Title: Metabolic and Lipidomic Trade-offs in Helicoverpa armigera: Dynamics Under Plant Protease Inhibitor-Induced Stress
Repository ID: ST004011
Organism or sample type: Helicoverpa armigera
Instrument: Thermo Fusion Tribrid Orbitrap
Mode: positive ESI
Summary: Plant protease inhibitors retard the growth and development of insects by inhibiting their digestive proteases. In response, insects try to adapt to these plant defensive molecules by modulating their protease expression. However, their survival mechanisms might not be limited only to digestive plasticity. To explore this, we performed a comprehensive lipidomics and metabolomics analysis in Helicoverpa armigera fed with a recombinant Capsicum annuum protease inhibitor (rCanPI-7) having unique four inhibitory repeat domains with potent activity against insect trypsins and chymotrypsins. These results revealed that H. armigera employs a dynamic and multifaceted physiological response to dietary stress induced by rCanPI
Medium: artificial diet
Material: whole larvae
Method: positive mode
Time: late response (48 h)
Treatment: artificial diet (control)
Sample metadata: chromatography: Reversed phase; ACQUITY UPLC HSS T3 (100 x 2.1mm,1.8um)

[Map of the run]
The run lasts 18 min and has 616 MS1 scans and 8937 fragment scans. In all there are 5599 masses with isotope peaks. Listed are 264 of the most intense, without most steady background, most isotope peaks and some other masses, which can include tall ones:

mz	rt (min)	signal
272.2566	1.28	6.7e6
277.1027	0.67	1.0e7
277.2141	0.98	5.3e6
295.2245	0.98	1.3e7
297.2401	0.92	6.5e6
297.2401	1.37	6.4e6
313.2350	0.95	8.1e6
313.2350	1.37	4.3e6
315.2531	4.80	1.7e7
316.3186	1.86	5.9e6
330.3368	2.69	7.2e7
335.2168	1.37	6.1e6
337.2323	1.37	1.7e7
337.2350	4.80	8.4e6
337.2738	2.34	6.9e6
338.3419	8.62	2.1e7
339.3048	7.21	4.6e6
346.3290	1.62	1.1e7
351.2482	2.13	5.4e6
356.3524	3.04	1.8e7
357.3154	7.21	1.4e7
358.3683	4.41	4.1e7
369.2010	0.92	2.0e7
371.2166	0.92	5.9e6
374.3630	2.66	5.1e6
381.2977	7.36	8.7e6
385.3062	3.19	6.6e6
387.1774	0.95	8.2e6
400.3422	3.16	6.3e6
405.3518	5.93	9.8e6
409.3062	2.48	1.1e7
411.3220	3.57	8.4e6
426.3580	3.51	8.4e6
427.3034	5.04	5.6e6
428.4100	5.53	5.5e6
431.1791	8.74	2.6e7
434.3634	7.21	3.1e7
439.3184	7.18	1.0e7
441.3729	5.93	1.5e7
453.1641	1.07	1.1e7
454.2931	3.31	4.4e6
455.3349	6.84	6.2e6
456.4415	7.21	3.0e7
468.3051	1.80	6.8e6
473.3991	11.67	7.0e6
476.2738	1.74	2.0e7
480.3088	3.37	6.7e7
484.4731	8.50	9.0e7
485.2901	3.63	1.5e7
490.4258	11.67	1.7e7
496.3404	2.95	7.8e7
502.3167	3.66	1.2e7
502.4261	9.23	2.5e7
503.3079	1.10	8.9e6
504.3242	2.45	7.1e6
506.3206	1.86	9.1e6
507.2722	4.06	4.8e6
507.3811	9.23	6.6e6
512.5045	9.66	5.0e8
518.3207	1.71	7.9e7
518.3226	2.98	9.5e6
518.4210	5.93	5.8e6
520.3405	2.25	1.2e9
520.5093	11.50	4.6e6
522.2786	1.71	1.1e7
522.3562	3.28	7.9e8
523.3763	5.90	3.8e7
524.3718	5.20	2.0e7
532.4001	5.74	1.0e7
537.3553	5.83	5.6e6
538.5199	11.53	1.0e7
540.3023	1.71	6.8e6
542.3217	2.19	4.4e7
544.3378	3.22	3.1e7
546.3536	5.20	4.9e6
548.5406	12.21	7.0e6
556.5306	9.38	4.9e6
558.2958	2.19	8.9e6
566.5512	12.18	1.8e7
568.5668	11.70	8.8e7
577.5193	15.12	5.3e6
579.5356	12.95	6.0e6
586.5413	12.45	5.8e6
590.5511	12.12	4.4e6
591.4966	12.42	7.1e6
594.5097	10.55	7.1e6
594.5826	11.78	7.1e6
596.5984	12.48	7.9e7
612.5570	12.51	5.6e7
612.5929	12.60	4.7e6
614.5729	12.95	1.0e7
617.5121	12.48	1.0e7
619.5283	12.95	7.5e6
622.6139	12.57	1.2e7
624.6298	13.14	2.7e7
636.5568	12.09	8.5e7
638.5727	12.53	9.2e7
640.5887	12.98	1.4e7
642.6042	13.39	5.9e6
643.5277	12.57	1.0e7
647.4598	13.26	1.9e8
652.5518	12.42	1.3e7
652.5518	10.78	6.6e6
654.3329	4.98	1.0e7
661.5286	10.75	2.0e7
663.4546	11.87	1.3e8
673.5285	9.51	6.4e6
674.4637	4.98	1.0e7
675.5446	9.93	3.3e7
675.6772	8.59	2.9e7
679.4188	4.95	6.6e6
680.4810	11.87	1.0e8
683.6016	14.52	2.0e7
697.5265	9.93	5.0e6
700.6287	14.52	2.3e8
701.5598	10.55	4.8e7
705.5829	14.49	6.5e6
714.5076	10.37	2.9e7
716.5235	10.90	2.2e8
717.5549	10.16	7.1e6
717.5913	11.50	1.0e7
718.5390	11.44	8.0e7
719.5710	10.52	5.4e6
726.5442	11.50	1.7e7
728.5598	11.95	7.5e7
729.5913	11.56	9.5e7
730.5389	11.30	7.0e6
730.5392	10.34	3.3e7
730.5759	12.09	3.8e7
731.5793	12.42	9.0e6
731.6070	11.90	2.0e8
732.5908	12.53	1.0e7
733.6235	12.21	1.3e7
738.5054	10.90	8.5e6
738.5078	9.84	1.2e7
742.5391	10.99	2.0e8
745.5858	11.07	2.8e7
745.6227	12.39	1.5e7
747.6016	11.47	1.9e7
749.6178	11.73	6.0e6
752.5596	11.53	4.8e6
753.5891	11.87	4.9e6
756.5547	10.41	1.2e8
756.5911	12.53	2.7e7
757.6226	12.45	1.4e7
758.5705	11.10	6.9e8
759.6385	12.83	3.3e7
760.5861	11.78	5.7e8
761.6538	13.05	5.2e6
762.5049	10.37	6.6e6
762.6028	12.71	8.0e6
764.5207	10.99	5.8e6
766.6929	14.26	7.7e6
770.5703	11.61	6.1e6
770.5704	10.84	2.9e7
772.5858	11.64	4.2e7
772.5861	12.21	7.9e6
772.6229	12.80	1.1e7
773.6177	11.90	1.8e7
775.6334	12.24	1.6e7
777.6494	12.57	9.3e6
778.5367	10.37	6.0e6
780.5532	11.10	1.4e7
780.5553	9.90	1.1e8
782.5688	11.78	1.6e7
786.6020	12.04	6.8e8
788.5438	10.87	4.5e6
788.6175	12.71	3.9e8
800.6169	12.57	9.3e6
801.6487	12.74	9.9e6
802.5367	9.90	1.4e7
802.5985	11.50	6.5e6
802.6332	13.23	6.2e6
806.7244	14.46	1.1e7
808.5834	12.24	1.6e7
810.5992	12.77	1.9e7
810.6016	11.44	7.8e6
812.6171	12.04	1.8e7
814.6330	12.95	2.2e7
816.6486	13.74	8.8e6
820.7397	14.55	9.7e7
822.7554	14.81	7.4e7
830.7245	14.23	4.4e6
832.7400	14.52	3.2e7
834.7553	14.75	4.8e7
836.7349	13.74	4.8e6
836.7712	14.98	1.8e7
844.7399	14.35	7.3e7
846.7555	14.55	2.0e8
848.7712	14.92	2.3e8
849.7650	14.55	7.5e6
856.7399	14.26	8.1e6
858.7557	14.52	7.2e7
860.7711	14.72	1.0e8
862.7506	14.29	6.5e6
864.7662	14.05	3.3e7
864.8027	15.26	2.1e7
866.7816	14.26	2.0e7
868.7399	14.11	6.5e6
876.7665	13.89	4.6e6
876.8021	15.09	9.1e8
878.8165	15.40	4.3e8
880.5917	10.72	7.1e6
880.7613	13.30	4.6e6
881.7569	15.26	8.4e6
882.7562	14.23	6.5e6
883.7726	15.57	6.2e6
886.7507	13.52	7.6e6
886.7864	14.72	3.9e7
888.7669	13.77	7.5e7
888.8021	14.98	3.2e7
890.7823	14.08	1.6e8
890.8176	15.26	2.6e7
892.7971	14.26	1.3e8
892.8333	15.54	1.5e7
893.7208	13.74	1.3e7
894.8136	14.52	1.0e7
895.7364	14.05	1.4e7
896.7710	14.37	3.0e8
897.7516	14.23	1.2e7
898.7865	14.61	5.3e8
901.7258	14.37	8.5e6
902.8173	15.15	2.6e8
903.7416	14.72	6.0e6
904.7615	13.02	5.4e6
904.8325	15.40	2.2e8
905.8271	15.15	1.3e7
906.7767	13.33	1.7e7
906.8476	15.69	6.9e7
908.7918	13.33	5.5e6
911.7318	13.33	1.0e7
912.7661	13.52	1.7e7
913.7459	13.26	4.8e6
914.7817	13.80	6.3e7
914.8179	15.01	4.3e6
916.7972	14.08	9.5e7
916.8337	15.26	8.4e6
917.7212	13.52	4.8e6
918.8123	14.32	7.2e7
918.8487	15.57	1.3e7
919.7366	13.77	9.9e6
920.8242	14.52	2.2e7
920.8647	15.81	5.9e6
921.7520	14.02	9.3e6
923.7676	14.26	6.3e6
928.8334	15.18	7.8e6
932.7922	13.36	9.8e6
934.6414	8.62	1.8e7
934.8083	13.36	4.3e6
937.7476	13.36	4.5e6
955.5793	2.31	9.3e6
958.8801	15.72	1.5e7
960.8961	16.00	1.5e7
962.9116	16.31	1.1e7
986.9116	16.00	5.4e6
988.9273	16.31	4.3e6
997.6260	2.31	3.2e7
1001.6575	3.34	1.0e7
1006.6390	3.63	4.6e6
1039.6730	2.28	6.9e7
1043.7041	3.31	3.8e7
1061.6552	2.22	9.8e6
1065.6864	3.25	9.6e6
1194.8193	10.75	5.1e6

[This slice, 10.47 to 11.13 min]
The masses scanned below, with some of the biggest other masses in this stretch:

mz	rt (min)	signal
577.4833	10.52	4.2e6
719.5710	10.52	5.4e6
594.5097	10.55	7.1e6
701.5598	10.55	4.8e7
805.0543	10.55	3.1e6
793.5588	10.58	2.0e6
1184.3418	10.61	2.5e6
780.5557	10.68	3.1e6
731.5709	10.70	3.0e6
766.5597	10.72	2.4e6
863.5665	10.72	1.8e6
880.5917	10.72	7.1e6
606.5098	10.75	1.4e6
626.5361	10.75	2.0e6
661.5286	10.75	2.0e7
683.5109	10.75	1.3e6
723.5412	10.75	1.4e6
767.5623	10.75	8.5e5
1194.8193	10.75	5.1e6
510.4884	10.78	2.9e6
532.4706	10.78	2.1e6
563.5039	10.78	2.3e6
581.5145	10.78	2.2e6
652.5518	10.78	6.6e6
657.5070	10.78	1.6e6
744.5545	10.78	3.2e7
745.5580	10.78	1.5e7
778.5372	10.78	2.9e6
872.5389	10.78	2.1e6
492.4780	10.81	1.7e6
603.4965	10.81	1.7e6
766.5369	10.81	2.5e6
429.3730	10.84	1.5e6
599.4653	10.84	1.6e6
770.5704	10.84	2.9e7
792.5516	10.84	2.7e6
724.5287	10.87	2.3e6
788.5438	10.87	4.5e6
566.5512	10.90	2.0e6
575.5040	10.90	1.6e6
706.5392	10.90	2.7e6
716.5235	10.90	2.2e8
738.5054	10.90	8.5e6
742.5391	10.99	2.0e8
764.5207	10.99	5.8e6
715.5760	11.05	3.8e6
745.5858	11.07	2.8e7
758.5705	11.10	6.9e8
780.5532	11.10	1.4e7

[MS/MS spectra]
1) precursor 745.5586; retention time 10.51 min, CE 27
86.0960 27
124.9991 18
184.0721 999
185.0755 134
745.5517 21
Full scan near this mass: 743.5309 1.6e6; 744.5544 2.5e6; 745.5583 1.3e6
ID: Ion formula probably C41H79NO8P+.

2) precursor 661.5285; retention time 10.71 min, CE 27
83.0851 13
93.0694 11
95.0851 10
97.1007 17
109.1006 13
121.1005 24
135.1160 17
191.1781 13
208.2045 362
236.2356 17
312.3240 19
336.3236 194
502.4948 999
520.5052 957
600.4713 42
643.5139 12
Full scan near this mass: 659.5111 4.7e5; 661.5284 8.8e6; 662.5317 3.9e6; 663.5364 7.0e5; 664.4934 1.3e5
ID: C36H73N2O6P, [M+H]+: PE-Cer 14:1;O2/20:0 or an isomer (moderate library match).

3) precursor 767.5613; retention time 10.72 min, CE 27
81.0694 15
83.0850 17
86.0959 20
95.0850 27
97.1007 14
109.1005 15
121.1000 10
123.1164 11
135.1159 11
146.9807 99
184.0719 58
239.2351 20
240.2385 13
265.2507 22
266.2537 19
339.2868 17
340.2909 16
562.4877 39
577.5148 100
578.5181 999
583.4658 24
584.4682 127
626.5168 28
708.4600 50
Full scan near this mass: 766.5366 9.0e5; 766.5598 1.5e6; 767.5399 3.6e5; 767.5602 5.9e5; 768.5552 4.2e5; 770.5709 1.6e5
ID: Ion formula probably C40H81NO10P+. The selected precursor is its M+1 isotope peak.

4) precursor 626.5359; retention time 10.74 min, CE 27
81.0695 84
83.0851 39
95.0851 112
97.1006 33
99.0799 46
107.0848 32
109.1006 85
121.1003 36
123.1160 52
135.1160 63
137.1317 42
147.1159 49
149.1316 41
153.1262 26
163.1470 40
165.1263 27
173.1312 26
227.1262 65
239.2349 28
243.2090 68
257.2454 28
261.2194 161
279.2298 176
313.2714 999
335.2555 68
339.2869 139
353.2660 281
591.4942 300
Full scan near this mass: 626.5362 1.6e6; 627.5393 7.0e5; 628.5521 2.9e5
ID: Ion formula probably C37H72NO6+.

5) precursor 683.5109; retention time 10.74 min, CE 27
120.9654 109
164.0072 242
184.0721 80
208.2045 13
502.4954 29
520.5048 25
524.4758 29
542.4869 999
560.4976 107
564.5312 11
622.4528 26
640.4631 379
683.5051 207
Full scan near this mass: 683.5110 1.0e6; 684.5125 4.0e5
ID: Appears at about the same time as scan 2, and the two masses fit one molecule, C36H73N2O6P, as [M+H]+ there and [M+Na]+ here. The ion is then C36H73N2NaO6P+.

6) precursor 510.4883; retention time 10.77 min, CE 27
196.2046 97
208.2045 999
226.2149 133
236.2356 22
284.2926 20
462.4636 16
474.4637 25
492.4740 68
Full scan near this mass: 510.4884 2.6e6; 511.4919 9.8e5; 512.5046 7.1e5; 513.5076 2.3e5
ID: Likely the lipid Cer 32:1;O2 (C32H63NO3, [M+H]+). (p = 0.75)

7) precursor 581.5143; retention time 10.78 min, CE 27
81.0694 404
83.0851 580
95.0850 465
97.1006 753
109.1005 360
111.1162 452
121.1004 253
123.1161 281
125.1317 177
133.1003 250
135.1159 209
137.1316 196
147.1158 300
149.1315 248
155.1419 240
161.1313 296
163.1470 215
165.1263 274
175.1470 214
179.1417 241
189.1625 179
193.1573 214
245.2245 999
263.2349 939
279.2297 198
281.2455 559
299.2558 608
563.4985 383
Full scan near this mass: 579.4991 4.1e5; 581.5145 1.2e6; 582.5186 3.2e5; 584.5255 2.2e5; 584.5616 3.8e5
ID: Ion formula C36H69O5+; adduct and structure open. This ion alone may not settle the call. (p = 0.96)

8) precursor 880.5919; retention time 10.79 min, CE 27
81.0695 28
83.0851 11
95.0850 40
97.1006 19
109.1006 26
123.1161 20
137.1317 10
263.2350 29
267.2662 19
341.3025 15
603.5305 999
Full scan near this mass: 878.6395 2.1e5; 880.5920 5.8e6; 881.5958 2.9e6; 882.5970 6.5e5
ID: PI 36:2, C45H83O13P, [M+NH4]+; phosphatidylinositol by its class-specific fragments. Sum composition; the individual chains are not resolved.

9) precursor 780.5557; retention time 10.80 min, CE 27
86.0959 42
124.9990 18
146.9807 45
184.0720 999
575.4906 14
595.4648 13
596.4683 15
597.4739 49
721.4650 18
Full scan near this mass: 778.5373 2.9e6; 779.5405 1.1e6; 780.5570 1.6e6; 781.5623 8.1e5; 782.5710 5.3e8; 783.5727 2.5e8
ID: C44H79NO8P+; most likely C44H78NO8P as [M+H]+. No structure assigned. (p = 0.99)

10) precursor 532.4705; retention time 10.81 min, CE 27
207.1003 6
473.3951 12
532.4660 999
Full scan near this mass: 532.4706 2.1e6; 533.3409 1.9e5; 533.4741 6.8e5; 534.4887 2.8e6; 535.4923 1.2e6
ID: Comes out with scan 6, and together they fit one molecule, C32H63NO3, as [M+H]+ there and [M+Na]+ here. Precursor loses C3H9N to 473.3951. A weak lead: Cer 32:1;O2, C32H63NO3, [M+Na]+. This ion alone may not settle the call. (p = 0.70)

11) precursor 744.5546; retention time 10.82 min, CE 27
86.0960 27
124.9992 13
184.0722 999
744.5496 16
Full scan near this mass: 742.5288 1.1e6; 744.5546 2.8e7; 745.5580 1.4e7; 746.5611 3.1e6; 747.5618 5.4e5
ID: C41H79NO8P+; most likely C41H78NO8P as [M+H]+. No structure assigned. (p = 1.00)

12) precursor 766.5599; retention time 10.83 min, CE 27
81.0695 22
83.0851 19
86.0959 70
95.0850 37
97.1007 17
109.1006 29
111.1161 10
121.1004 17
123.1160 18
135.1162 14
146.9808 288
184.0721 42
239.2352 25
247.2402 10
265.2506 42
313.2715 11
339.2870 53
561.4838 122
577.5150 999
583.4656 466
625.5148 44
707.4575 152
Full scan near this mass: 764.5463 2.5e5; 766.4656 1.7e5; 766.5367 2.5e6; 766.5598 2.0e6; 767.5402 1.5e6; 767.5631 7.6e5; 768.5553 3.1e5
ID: C40H81NO10P+; most likely C40H77O10P as [M+NH4]+. No structure assigned. (p = 0.97) Class: Glycerophospholipids.

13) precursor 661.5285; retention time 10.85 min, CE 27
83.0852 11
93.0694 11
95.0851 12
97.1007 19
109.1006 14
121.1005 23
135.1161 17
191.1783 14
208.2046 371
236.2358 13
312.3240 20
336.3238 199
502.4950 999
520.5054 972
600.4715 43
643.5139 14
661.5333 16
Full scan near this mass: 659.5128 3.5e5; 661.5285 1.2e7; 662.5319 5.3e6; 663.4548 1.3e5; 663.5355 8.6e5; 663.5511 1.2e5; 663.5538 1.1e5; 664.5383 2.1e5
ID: Tentative: PE-Cer 14:1;O2/20:0 (C36H73N2O6P, [M+H]+). Double-bond positions are not determined.

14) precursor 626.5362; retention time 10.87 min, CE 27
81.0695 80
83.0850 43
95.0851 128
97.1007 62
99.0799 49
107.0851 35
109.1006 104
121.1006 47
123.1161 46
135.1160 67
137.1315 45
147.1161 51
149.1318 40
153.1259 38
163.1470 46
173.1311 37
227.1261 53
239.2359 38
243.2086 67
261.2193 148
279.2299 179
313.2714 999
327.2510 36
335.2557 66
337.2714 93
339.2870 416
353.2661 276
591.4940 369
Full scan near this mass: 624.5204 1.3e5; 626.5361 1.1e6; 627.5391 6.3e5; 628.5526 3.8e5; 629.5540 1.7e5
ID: Ion formula probably C37H72NO6+.

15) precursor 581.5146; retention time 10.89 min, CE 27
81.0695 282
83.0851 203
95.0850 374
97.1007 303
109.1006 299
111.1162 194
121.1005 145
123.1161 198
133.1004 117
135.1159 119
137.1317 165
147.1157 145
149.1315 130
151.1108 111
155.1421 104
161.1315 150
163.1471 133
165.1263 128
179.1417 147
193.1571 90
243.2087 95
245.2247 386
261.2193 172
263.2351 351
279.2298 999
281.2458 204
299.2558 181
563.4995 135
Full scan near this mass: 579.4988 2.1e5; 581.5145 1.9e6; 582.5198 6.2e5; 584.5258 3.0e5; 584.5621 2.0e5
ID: Ion formula probably C36H69O5+. (p = 0.72).
Structure candidates for C36H68O5 [M+H]+, most likely first: 12-(12-hydroxyoctadecanoyloxy)octadec-9-enoic acid, CCCCCCC(O)CCCCCCCCCCC(=O)OC(CC=CCCCCCCCC(=O)O)CCCCCC: 16% | [(Z,12R)-12-hydroxyoctadec-9-enoyl] 12-hydroxyoctadecanoate, CCCCCCC(O)CC=CCCCCCCCC(=O)OC(=O)CCCCCCCCCCC(O)CCCCCC: 7% | not listed: 77%

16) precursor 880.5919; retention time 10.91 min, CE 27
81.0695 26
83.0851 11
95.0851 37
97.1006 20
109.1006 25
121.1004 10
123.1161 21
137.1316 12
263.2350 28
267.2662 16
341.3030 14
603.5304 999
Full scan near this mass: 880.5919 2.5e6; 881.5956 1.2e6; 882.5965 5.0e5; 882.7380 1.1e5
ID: PI 36:2, C45H83O13P, [M+NH4]+; phosphatidylinositol by its class-specific fragments.

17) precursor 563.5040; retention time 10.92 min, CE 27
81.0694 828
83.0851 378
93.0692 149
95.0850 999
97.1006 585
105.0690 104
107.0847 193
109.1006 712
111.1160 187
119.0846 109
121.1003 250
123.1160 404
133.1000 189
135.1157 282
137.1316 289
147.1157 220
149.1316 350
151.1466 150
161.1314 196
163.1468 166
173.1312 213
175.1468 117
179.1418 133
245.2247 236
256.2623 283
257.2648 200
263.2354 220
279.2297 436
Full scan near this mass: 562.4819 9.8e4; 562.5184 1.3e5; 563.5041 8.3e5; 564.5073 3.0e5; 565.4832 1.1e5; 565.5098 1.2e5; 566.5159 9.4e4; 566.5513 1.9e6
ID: Elutes with scan 7, and together they fit one molecule, C36H68O5, as [M+H]+ there and [M+H-H2O]+ here. That would make the ion C36H67O4+.

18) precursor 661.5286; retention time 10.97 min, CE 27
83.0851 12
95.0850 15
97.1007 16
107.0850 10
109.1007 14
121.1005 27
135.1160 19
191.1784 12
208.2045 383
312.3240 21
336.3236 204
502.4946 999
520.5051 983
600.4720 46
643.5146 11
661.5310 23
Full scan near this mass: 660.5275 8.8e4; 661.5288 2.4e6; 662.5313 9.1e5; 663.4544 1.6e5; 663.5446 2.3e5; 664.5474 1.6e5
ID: C36H73N2O6P, [M+H]+: PE-Cer 14:1;O2/20:0 or an isomer (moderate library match).

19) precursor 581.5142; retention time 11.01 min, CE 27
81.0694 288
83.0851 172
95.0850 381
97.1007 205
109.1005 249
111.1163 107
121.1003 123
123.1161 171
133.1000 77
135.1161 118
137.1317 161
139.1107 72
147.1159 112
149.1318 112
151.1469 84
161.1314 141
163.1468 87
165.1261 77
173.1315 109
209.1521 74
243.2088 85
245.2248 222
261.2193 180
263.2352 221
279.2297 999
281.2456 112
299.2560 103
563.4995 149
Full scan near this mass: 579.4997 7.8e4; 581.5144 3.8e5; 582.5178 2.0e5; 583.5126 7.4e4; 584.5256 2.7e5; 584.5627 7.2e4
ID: Ion formula probably C36H69O5+. This ion alone may not settle the call. (p = 0.84)

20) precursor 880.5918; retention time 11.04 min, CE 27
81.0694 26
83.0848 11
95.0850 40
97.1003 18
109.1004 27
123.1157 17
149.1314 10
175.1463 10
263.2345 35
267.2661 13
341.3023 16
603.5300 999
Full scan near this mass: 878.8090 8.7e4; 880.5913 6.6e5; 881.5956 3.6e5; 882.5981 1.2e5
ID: [M+NH4]+ of PI 36:2, C45H83O13P (rule-based lipid annotation).

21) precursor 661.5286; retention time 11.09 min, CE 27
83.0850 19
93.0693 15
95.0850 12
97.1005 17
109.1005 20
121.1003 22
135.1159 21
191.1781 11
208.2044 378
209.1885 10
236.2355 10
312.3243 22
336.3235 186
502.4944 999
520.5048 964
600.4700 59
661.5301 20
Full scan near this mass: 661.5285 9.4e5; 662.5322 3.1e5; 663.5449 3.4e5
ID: Tentative: PE-Cer 14:1;O2/20:0 (C36H73N2O6P, [M+H]+).

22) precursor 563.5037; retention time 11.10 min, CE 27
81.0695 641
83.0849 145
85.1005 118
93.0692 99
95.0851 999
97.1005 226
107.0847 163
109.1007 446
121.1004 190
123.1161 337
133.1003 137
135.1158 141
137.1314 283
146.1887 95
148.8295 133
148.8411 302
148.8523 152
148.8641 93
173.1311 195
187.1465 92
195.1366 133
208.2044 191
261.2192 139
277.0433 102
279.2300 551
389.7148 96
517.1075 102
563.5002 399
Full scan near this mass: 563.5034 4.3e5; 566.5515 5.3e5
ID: This mass peaks at the same time as that of scan 7, and together they fit one molecule, C36H68O5, as [M+H]+ there and [M+H-H2O]+ here. So this ion is probably C36H67O4+.

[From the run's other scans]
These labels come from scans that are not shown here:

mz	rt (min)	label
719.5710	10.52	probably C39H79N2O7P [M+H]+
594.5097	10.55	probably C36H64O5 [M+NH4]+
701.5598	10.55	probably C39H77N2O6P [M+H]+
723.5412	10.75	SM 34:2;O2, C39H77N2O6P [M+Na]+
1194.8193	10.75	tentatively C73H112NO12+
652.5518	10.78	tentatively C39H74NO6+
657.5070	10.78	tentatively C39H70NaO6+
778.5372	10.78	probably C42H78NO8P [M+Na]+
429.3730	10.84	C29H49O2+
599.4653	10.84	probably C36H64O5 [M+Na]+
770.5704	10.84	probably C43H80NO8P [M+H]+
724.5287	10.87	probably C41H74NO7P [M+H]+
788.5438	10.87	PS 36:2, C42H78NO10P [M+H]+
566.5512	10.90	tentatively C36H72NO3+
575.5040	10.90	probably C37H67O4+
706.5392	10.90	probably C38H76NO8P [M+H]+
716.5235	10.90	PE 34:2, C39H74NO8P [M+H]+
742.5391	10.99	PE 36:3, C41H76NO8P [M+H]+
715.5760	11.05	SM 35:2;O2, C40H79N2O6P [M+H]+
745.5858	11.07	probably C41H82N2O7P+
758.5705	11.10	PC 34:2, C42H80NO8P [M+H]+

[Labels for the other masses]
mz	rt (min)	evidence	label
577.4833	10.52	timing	probably [M+H]+ of the molecule that gives 594.5097 (C36H64O5)
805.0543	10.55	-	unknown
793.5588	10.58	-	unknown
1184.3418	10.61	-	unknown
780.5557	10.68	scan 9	probably C44H78NO8P [M+H]+
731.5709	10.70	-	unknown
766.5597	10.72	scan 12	probably C40H77O10P [M+NH4]+
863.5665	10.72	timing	probably [M+H]+ of the molecule that gives 880.5917 (PI 36:2)
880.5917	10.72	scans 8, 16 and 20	PI 36:2, C45H83O13P [M+NH4]+
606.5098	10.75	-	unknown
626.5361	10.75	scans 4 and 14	tentatively C37H72NO6+
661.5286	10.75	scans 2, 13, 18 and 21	tentatively PE-Cer 14:1;O2/20:0 or an isomer, C36H73N2O6P [M+H]+
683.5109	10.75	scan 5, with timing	probably [M+Na]+ of the molecule that gives 661.5286 (tentatively PE-Cer 14:1;O2/20:0 or an isomer)
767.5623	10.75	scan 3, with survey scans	probably an isotope peak of 766.5597
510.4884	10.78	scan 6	likely Cer 32:1;O2, C32H63NO3 [M+H]+
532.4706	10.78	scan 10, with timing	probably [M+Na]+ of the molecule that gives 510.4884 (likely Cer 32:1;O2)
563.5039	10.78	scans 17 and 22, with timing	probably [M+H-H2O]+ of the molecule that gives 581.5145 (C36H68O5)
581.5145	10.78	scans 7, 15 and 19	probably C36H69O5+, which with 603.4965 and 563.5039 fits [M+H]+ of C36H68O5
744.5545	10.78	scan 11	probably C41H78NO8P [M+H]+
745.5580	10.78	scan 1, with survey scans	probably an isotope peak of 744.5545
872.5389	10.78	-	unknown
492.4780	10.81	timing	probably [M+H-H2O]+ of the molecule that gives 510.4884 (likely Cer 32:1;O2)
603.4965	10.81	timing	probably [M+Na]+ of the molecule that gives 581.5145 (C36H68O5)
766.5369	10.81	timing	probably [M+Na]+ of the molecule that gives 744.5545 (C41H78NO8P)
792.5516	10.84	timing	probably [M+Na]+ of the molecule that gives 770.5704 (C43H80NO8P)
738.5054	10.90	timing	probably [M+Na]+ of the molecule that gives 716.5235 (PE 34:2)
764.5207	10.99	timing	probably [M+Na]+ of the molecule that gives 742.5391 (PE 36:3)
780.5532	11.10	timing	probably [M+Na]+ of the molecule that gives 758.5705 (PC 34:2)

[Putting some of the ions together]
- At 10.55 min, 2 masses probably come from one molecule, C36H64O5: 594.5097 [M+NH4]+ and 577.4833 [M+H]+.
- At 10.72 min, 2 masses probably come from one molecule, PI 36:2 (C45H83O13P): 880.5917 [M+NH4]+ and 863.5665 [M+H]+.
- At 10.75 min, 2 masses probably come from one molecule, tentatively PE-Cer 14:1;O2/20:0 or an isomer (C36H73N2O6P): 661.5286 [M+H]+ and 683.5109 [M+Na]+.
- At 10.78 min, 3 masses probably come from one molecule, likely Cer 32:1;O2 (C32H63NO3): 510.4884 [M+H]+, 532.4706 [M+Na]+ and 492.4780 [M+H-H2O]+.
- At 10.78 min, 2 masses probably come from one molecule, C41H78NO8P: 744.5545 [M+H]+ and 766.5369 [M+Na]+.
- At 10.78 min, 3 masses probably come from one molecule, C36H68O5: 581.5145 [M+H]+, 603.4965 [M+Na]+ and 563.5039 [M+H-H2O]+.
- At 10.84 min, 2 masses probably come from one molecule, C43H80NO8P: 770.5704 [M+H]+ and 792.5516 [M+Na]+.
- At 10.90 min, 2 masses probably come from one molecule, PE 34:2 (C39H74NO8P): 716.5235 [M+H]+ and 738.5054 [M+Na]+.
- At 10.99 min, 2 masses probably come from one molecule, PE 36:3 (C41H76NO8P): 742.5391 [M+H]+ and 764.5207 [M+Na]+.
- At 11.10 min, 2 masses probably come from one molecule, PC 34:2 (C42H80NO8P): 758.5705 [M+H]+ and 780.5532 [M+Na]+.